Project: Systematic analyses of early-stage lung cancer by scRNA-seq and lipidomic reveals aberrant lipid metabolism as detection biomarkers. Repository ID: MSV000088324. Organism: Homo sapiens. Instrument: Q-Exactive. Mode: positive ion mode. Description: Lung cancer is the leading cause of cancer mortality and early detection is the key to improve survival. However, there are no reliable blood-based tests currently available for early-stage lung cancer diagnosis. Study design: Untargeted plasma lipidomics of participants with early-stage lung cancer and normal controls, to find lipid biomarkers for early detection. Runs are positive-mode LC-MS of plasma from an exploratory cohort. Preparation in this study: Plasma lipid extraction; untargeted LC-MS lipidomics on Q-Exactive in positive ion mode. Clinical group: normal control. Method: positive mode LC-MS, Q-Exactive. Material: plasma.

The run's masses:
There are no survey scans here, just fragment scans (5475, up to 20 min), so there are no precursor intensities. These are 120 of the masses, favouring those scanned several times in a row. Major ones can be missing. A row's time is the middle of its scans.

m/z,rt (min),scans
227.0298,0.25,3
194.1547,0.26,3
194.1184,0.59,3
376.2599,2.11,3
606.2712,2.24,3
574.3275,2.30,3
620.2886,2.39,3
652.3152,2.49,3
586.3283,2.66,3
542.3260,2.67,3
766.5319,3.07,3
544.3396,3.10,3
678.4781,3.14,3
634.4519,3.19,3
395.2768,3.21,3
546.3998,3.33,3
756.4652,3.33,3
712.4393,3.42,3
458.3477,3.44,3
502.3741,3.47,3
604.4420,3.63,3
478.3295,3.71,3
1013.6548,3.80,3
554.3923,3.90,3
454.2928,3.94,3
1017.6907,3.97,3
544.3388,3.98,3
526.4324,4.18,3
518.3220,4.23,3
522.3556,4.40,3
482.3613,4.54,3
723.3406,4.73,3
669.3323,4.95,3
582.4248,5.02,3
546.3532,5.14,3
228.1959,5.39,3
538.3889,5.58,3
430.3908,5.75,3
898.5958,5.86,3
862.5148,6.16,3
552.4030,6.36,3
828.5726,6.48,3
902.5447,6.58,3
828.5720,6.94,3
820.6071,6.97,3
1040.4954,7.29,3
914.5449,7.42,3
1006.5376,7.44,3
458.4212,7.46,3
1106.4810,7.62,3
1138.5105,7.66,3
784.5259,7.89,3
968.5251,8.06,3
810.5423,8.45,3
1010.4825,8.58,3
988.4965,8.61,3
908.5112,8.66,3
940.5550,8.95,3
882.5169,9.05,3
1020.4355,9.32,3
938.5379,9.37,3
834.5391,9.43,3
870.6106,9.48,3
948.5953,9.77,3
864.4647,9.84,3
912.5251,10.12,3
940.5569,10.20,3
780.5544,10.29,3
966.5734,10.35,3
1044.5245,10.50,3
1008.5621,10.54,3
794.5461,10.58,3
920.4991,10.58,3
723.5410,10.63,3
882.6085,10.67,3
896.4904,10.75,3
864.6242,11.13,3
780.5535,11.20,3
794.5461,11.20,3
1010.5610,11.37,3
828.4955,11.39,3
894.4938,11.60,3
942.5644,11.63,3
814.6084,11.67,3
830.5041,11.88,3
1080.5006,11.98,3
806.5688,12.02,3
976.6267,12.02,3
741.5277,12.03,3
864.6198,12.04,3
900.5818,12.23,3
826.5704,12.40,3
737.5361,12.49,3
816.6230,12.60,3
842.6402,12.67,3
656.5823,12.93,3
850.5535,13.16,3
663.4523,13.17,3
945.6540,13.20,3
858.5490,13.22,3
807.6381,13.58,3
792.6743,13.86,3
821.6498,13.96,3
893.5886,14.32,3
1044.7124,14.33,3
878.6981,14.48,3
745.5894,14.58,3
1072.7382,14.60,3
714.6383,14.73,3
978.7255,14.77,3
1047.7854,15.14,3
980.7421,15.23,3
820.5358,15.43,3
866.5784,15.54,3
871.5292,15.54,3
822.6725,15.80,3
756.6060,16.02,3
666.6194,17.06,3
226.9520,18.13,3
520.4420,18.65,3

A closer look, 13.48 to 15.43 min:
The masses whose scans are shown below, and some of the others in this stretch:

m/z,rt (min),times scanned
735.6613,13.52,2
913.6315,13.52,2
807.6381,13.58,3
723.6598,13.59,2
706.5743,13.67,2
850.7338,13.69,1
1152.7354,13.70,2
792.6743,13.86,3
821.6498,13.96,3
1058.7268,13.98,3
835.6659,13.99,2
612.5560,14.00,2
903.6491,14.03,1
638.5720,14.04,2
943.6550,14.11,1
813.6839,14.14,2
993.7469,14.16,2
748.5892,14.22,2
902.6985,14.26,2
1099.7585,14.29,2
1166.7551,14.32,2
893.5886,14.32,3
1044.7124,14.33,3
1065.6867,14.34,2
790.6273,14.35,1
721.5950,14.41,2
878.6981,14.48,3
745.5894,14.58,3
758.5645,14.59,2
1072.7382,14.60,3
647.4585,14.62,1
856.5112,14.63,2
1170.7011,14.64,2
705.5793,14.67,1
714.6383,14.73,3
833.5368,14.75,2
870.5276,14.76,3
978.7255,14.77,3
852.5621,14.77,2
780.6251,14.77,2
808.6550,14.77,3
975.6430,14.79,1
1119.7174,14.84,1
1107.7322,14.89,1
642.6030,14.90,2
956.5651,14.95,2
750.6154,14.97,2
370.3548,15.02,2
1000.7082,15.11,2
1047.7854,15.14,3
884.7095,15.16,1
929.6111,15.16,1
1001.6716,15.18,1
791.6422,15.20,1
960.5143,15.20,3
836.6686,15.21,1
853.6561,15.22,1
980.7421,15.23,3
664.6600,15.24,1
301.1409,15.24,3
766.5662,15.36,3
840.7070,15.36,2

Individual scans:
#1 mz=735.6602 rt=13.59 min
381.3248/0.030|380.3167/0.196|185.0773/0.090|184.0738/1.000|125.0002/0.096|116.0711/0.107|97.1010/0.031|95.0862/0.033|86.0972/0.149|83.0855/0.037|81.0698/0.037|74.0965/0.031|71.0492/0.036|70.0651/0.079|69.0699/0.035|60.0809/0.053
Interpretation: Low-mass fragments fit 116.0711 C5H10NO2+, 86.0972 C5H12N+, 70.0651 C4H8N+, 60.0809 C3H10N+. Formula: undetermined. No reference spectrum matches.

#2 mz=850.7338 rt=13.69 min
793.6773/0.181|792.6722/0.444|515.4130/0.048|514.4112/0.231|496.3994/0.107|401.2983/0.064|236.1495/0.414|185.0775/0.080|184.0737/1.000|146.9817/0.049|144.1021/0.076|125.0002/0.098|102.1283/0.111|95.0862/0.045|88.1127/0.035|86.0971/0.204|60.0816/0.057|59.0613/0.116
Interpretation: Low-mass fragments fit 102.1283 C6H16N+, 86.0971 C5H12N+, 60.0816 C3H10N+, 59.0613 C2H7N2+. Formula: undetermined. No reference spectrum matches.

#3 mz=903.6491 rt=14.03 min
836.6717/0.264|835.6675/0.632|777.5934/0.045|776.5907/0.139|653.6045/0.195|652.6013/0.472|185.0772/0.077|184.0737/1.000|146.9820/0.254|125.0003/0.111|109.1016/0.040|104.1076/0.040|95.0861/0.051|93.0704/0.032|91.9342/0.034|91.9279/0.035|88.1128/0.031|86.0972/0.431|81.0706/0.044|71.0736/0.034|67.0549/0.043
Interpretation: Low-mass fragments fit 95.0861 C7H11+, 86.0972 C5H12N+. Formula: undetermined. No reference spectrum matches.

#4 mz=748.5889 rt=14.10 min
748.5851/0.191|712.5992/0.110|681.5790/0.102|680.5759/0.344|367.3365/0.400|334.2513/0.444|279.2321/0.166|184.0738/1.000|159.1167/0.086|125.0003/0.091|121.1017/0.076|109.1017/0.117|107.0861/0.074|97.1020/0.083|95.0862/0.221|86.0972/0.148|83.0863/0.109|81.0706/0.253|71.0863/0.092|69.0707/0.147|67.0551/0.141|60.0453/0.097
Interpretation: PC 33:0, C41H82NO8P, [M+H]+; phosphatidylcholine by its class-specific fragments.
Annotated peaks: 60.0453 C2H6NO+; 67.0551 C5H7+; 69.0707 C5H9+; 71.0863 C5H11+; 81.0706 C6H9+; 83.0863 C6H11+; 86.0972 C5H12N+; 95.0862 C7H11+; 97.1020 C7H13+; 107.0861 C8H11+; 109.1017 C8H13+; 121.1017 C9H13+; 125.0003 C2H6O4P+; 159.1167 C12H15+; 279.2321 C18H31O2+; 334.2513 C17H37NO3P+; 367.3365 C27H43+; 748.5851 precursor

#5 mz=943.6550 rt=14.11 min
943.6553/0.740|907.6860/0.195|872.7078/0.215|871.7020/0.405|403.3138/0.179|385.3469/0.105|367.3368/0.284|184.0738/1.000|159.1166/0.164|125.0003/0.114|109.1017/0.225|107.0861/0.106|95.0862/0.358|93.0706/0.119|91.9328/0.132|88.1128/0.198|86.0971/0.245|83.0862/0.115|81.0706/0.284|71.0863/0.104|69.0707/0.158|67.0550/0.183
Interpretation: Precursor loses HCl to 907.6860. Low-mass fragments fit 109.1017 C8H13+, 107.0861 C8H11+, 95.0862 C7H11+, 93.0706 C7H9+, 88.1128 C5H14N+, 86.0971 C5H12N+, 83.0862 C6H11+, 81.0706 C6H9+, 71.0863 C5H11+, 69.0707 C5H9+, 67.0550 C5H7+. Formula: undetermined. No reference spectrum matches.

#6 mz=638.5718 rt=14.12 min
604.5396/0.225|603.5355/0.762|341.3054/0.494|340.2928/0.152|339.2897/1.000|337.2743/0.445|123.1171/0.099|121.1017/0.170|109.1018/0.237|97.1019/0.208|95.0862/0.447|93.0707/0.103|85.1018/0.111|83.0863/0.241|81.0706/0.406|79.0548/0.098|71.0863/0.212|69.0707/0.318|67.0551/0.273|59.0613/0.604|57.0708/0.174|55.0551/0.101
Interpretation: Level 3: DG 36:2 | C39H72O5 | [M+NH4]+.
Annotated peaks: 55.0551 C4H7+; 57.0708 C4H9+; 67.0551 C5H7+; 69.0707 C5H9+; 71.0863 C5H11+; 79.0548 C6H7+; 81.0706 C6H9+; 83.0863 C6H11+; 85.1018 C6H13+; 93.0707 C7H9+; 95.0862 C7H11+; 97.1019 C7H13+; 109.1018 C8H13+; 121.1017 C9H13+; 123.1171 C9H15+; 337.2743 C21H37O3+; 339.2897 C21H39O3+; 341.3054 C21H41O3+; 603.5355 C39H71O4+

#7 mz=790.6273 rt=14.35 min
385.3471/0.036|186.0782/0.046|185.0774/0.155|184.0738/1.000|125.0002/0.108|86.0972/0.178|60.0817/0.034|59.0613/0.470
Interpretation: Composition C44H89NO8P+; not identified further. Estimated probability 1.00. Likely class: Glycerophospholipids.
Annotated peaks: 86.0972 C5H12N+; 125.0002 C2H6O4P+

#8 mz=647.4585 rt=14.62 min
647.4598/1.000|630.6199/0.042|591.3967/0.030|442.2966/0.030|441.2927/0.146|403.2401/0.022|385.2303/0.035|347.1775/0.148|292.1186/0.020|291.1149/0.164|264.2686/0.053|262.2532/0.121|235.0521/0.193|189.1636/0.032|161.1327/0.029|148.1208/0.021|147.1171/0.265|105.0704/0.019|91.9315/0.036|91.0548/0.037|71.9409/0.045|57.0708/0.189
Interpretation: Likely formula C42H63O3P ([M+H]+, ion C42H64O3P+). Estimated probability 0.93. Likely class: Benzene and substituted derivatives.
Annotated peaks: 57.0708 C4H9+; 91.0548 C7H7+; 105.0704 C8H9+; 147.1171 C11H15+; 161.1327 C12H17+; 189.1636 C14H21+; 235.0521 C12H12O3P+; 291.1149 C16H20O3P+; 347.1775 C20H28O3P+; 403.2401 C24H36O3P+; 591.3967 C38H56O3P+; 647.4598 precursor

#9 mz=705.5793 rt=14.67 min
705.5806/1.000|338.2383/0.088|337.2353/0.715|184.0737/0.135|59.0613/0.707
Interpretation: Tentatively the lipid CE 18:1;O2 (C45H78O4, [M+Na]+). This ion alone may not settle the call. Estimated probability 0.74.
Annotated peaks: 337.2353 C18H34NaO4+; 705.5806 precursor

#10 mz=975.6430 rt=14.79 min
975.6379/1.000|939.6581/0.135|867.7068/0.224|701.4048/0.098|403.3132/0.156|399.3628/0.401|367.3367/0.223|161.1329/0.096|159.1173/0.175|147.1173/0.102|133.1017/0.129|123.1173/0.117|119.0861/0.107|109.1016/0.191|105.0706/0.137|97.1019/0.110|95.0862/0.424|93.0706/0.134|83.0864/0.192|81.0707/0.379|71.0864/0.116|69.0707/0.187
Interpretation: Low-mass fragments fit 161.1329 C12H17+, 159.1173 C12H15+, 147.1173 C11H15+, 133.1017 C10H13+, 123.1173 C9H15+, 119.0861 C9H11+, 109.1016 C8H13+, 105.0706 C8H9+, 97.1019 C7H13+, 95.0862 C7H11+, 93.0706 C7H9+, 83.0864 C6H11+, 81.0707 C6H9+, 71.0864 C5H11+, 69.0707 C5H9+. Formula: undetermined. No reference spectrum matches.

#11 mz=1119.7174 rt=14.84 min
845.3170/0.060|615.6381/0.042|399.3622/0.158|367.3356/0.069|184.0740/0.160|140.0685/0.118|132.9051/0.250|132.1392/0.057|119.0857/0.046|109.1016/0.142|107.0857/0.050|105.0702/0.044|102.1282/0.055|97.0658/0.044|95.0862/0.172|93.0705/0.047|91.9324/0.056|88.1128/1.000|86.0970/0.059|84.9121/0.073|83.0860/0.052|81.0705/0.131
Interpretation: Low-mass fragments fit 132.1392 C7H18NO+, 109.1016 C8H13+, 107.0857 C8H11+, 102.1282 C6H16N+, 95.0862 C7H11+, 88.1128 C5H14N+, 86.0970 C5H12N+, 83.0860 C6H11+, 81.0705 C6H9+. Formula: undetermined. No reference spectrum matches.

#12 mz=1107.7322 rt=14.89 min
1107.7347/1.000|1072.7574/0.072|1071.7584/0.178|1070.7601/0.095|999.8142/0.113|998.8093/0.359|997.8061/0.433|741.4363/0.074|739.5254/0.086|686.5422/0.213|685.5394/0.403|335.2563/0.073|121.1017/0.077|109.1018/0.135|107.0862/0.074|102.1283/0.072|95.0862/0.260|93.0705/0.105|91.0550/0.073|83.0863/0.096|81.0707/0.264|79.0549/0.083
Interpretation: Precursor loses HCl to 1071.7584. Low-mass fragments fit 121.1017 C9H13+, 109.1018 C8H13+, 107.0862 C8H11+, 102.1283 C6H16N+, 95.0862 C7H11+, 93.0705 C7H9+, 91.0550 C7H7+, 83.0863 C6H11+, 81.0707 C6H9+, 79.0549 C6H7+. Often a marker: 91.0550 (benzyl or tropylium); isomers are possible. Formula: undetermined. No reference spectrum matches.

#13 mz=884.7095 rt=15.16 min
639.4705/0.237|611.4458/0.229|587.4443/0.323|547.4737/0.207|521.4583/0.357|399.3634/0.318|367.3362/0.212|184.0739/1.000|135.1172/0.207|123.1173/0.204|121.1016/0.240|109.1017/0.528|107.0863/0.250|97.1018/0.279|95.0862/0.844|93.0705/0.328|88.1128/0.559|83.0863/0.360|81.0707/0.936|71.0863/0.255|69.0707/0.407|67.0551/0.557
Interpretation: Formula only (level 4): ion C51H99NO8P+; adduct uncertain.
Annotated peaks: 67.0551 C5H7+; 69.0707 C5H9+; 71.0863 C5H11+; 81.0707 C6H9+; 83.0863 C6H11+; 88.1128 C5H14N+; 93.0705 C7H9+; 95.0862 C7H11+; 97.1018 C7H13+; 107.0863 C8H11+; 109.1017 C8H13+; 121.1016 C9H13+; 123.1173 C9H15+; 135.1172 C10H15+; 367.3362 C27H43+; 399.3634 C28H47O+; 521.4583 C33H61O4+; 547.4737 C35H63O4+; 587.4443 C33H64O6P+; 611.4458 C35H64O6P+

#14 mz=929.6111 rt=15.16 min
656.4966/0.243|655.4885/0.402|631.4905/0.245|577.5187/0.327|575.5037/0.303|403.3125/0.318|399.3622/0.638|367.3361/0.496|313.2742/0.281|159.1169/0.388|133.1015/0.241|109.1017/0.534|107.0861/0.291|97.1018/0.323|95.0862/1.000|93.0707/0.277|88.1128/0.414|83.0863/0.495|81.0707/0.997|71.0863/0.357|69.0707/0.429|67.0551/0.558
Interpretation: Low-mass fragments fit 133.1015 C10H13+, 109.1017 C8H13+, 107.0861 C8H11+, 97.1018 C7H13+, 95.0862 C7H11+, 93.0707 C7H9+, 88.1128 C5H14N+, 83.0863 C6H11+, 81.0707 C6H9+, 71.0863 C5H11+, 69.0707 C5H9+, 67.0551 C5H7+. Formula: undetermined. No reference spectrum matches.

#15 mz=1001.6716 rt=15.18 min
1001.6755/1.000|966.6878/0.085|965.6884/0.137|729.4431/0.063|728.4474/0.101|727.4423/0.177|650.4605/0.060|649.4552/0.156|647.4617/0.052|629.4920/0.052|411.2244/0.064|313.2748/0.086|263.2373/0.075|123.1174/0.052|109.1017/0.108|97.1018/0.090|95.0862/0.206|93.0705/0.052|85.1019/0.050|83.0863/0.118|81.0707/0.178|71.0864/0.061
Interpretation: Low-mass fragments fit 123.1174 C9H15+, 109.1017 C8H13+, 97.1018 C7H13+, 95.0862 C7H11+, 93.0705 C7H9+, 85.1019 C6H13+, 83.0863 C6H11+, 81.0707 C6H9+, 71.0864 C5H11+. Formula: undetermined. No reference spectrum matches.

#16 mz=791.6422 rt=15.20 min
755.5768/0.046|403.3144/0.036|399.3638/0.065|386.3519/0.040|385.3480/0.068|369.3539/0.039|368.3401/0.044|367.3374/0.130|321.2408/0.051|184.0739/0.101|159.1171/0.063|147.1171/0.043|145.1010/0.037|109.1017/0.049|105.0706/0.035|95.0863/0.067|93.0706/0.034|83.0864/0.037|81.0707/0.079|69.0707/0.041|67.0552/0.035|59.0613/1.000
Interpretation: Low-mass fragments fit 159.1171 C12H15+, 95.0863 C7H11+, 81.0707 C6H9+, 59.0613 C2H7N2+. Formula: undetermined. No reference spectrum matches.

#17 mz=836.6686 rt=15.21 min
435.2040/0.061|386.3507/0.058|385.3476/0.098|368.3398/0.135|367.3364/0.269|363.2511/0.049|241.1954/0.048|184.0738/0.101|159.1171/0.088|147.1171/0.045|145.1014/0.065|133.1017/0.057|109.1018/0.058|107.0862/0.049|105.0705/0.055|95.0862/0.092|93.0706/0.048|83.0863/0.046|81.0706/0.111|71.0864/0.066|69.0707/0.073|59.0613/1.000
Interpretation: Low-mass fragments fit 159.1171 C12H15+, 145.1014 C11H13+, 133.1017 C10H13+, 109.1018 C8H13+, 105.0705 C8H9+, 95.0862 C7H11+, 81.0706 C6H9+, 71.0864 C5H11+, 69.0707 C5H9+, 59.0613 C2H7N2+. Formula: undetermined. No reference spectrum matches.

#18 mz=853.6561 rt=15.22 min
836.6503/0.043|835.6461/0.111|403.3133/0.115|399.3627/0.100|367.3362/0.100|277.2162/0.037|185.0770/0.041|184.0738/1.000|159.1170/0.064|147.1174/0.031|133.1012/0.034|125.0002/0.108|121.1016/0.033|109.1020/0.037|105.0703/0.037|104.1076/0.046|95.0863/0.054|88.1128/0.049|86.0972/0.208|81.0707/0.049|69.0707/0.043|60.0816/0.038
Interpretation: Precursor loses H2O to 835.6461. Low-mass fragments fit 95.0863 C7H11+, 86.0972 C5H12N+. Formula: undetermined. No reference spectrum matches.

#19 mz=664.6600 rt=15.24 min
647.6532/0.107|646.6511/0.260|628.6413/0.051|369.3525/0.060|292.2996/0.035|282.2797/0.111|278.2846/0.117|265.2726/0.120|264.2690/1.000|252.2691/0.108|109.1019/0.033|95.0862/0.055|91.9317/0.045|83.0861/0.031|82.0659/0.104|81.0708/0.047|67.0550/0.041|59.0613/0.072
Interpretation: ceramide; Cer 18:1;O2/25:0; C43H85NO3; [M+H]+. Double-bond positions are not determined.
Annotated peaks: 67.0550 C5H7+; 81.0708 C6H9+; 82.0659 C5H8N+; 95.0862 C7H11+; 252.2691 C17H34N+; 264.2690 C18H34N+; 278.2846 C19H36N+; 282.2797 C18H36NO+; 628.6413 C43H82NO+; 646.6511 C43H84NO2+

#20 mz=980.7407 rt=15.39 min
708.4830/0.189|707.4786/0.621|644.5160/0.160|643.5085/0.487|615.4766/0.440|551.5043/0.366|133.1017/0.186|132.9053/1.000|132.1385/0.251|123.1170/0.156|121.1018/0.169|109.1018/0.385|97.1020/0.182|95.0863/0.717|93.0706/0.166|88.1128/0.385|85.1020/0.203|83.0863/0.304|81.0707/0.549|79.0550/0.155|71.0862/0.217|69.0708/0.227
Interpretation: Low-mass fragments fit 133.1017 C10H13+, 132.1385 C7H18NO+, 123.1170 C9H15+, 121.1018 C9H13+, 109.1018 C8H13+, 97.1020 C7H13+, 95.0863 C7H11+, 93.0706 C7H9+, 88.1128 C5H14N+, 85.1020 C6H13+, 83.0863 C6H11+, 81.0707 C6H9+, 79.0550 C6H7+, 71.0862 C5H11+, 69.0708 C5H9+. Formula: undetermined. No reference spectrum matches.

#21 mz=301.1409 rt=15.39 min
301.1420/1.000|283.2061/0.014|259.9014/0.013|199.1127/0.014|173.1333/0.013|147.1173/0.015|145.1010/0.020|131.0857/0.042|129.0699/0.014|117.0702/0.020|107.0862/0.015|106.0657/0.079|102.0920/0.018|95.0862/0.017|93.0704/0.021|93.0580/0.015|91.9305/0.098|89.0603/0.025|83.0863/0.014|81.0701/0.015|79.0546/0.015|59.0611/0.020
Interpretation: Tentative composition C16H22NaO4+. This scan alone may not settle the call. Estimated probability 0.75.
Annotated peaks: 79.0546 C6H7+; 81.0701 C6H9+; 83.0863 C6H11+; 93.0704 C7H9+; 95.0862 C7H11+; 107.0862 C8H11+; 117.0702 C9H9+; 129.0699 C10H9+; 131.0857 C10H11+; 145.1010 C11H13+; 147.1173 C11H15+; 173.1333 C13H17+; 199.1127 C14H15O+; 301.1420 precursor

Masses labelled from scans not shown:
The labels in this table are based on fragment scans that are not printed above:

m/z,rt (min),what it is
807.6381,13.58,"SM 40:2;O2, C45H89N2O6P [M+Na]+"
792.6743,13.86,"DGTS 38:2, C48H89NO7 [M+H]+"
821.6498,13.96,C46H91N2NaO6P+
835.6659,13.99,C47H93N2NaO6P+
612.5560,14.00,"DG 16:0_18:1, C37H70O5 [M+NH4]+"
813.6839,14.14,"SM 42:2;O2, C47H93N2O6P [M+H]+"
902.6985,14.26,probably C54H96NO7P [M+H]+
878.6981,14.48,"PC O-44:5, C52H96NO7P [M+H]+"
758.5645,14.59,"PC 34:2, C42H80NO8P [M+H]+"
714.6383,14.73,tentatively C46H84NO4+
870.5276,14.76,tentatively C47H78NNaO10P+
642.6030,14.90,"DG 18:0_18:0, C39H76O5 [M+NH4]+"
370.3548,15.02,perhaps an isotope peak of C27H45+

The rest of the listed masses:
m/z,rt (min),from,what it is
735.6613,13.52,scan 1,no label
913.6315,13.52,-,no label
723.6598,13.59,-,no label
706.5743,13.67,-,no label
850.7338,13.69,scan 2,no label
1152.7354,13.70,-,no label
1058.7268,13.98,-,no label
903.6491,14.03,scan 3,no label
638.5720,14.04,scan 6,"DG 36:2, C39H72O5 [M+NH4]+"
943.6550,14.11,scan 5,no label
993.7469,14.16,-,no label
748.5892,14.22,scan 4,"PC 33:0, C41H82NO8P [M+H]+"
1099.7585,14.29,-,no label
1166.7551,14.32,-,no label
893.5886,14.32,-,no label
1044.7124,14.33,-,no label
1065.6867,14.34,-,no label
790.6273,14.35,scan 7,C44H89NO8P+
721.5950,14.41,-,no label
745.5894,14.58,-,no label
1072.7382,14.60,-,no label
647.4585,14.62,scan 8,probably C42H63O3P [M+H]+
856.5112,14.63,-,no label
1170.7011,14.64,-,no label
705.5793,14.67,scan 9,"tentatively CE 18:1;O2, C45H78O4 [M+Na]+"
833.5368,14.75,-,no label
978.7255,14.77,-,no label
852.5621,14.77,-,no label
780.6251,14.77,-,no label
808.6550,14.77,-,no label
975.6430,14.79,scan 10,no label
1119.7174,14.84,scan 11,no label
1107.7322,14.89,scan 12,no label
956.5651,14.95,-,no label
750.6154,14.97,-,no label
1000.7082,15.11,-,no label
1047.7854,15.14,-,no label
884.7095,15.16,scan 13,C51H99NO8P+
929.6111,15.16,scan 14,no label
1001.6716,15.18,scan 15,no label
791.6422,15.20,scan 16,no label
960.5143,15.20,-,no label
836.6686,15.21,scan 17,no label
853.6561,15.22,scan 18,no label
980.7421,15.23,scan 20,no label
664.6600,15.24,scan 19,"Cer 18:1;O2/25:0, C43H85NO3 [M+H]+"
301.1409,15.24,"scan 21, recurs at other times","tentatively C16H22NaO4+ (perhaps background, or a peak's tail)"
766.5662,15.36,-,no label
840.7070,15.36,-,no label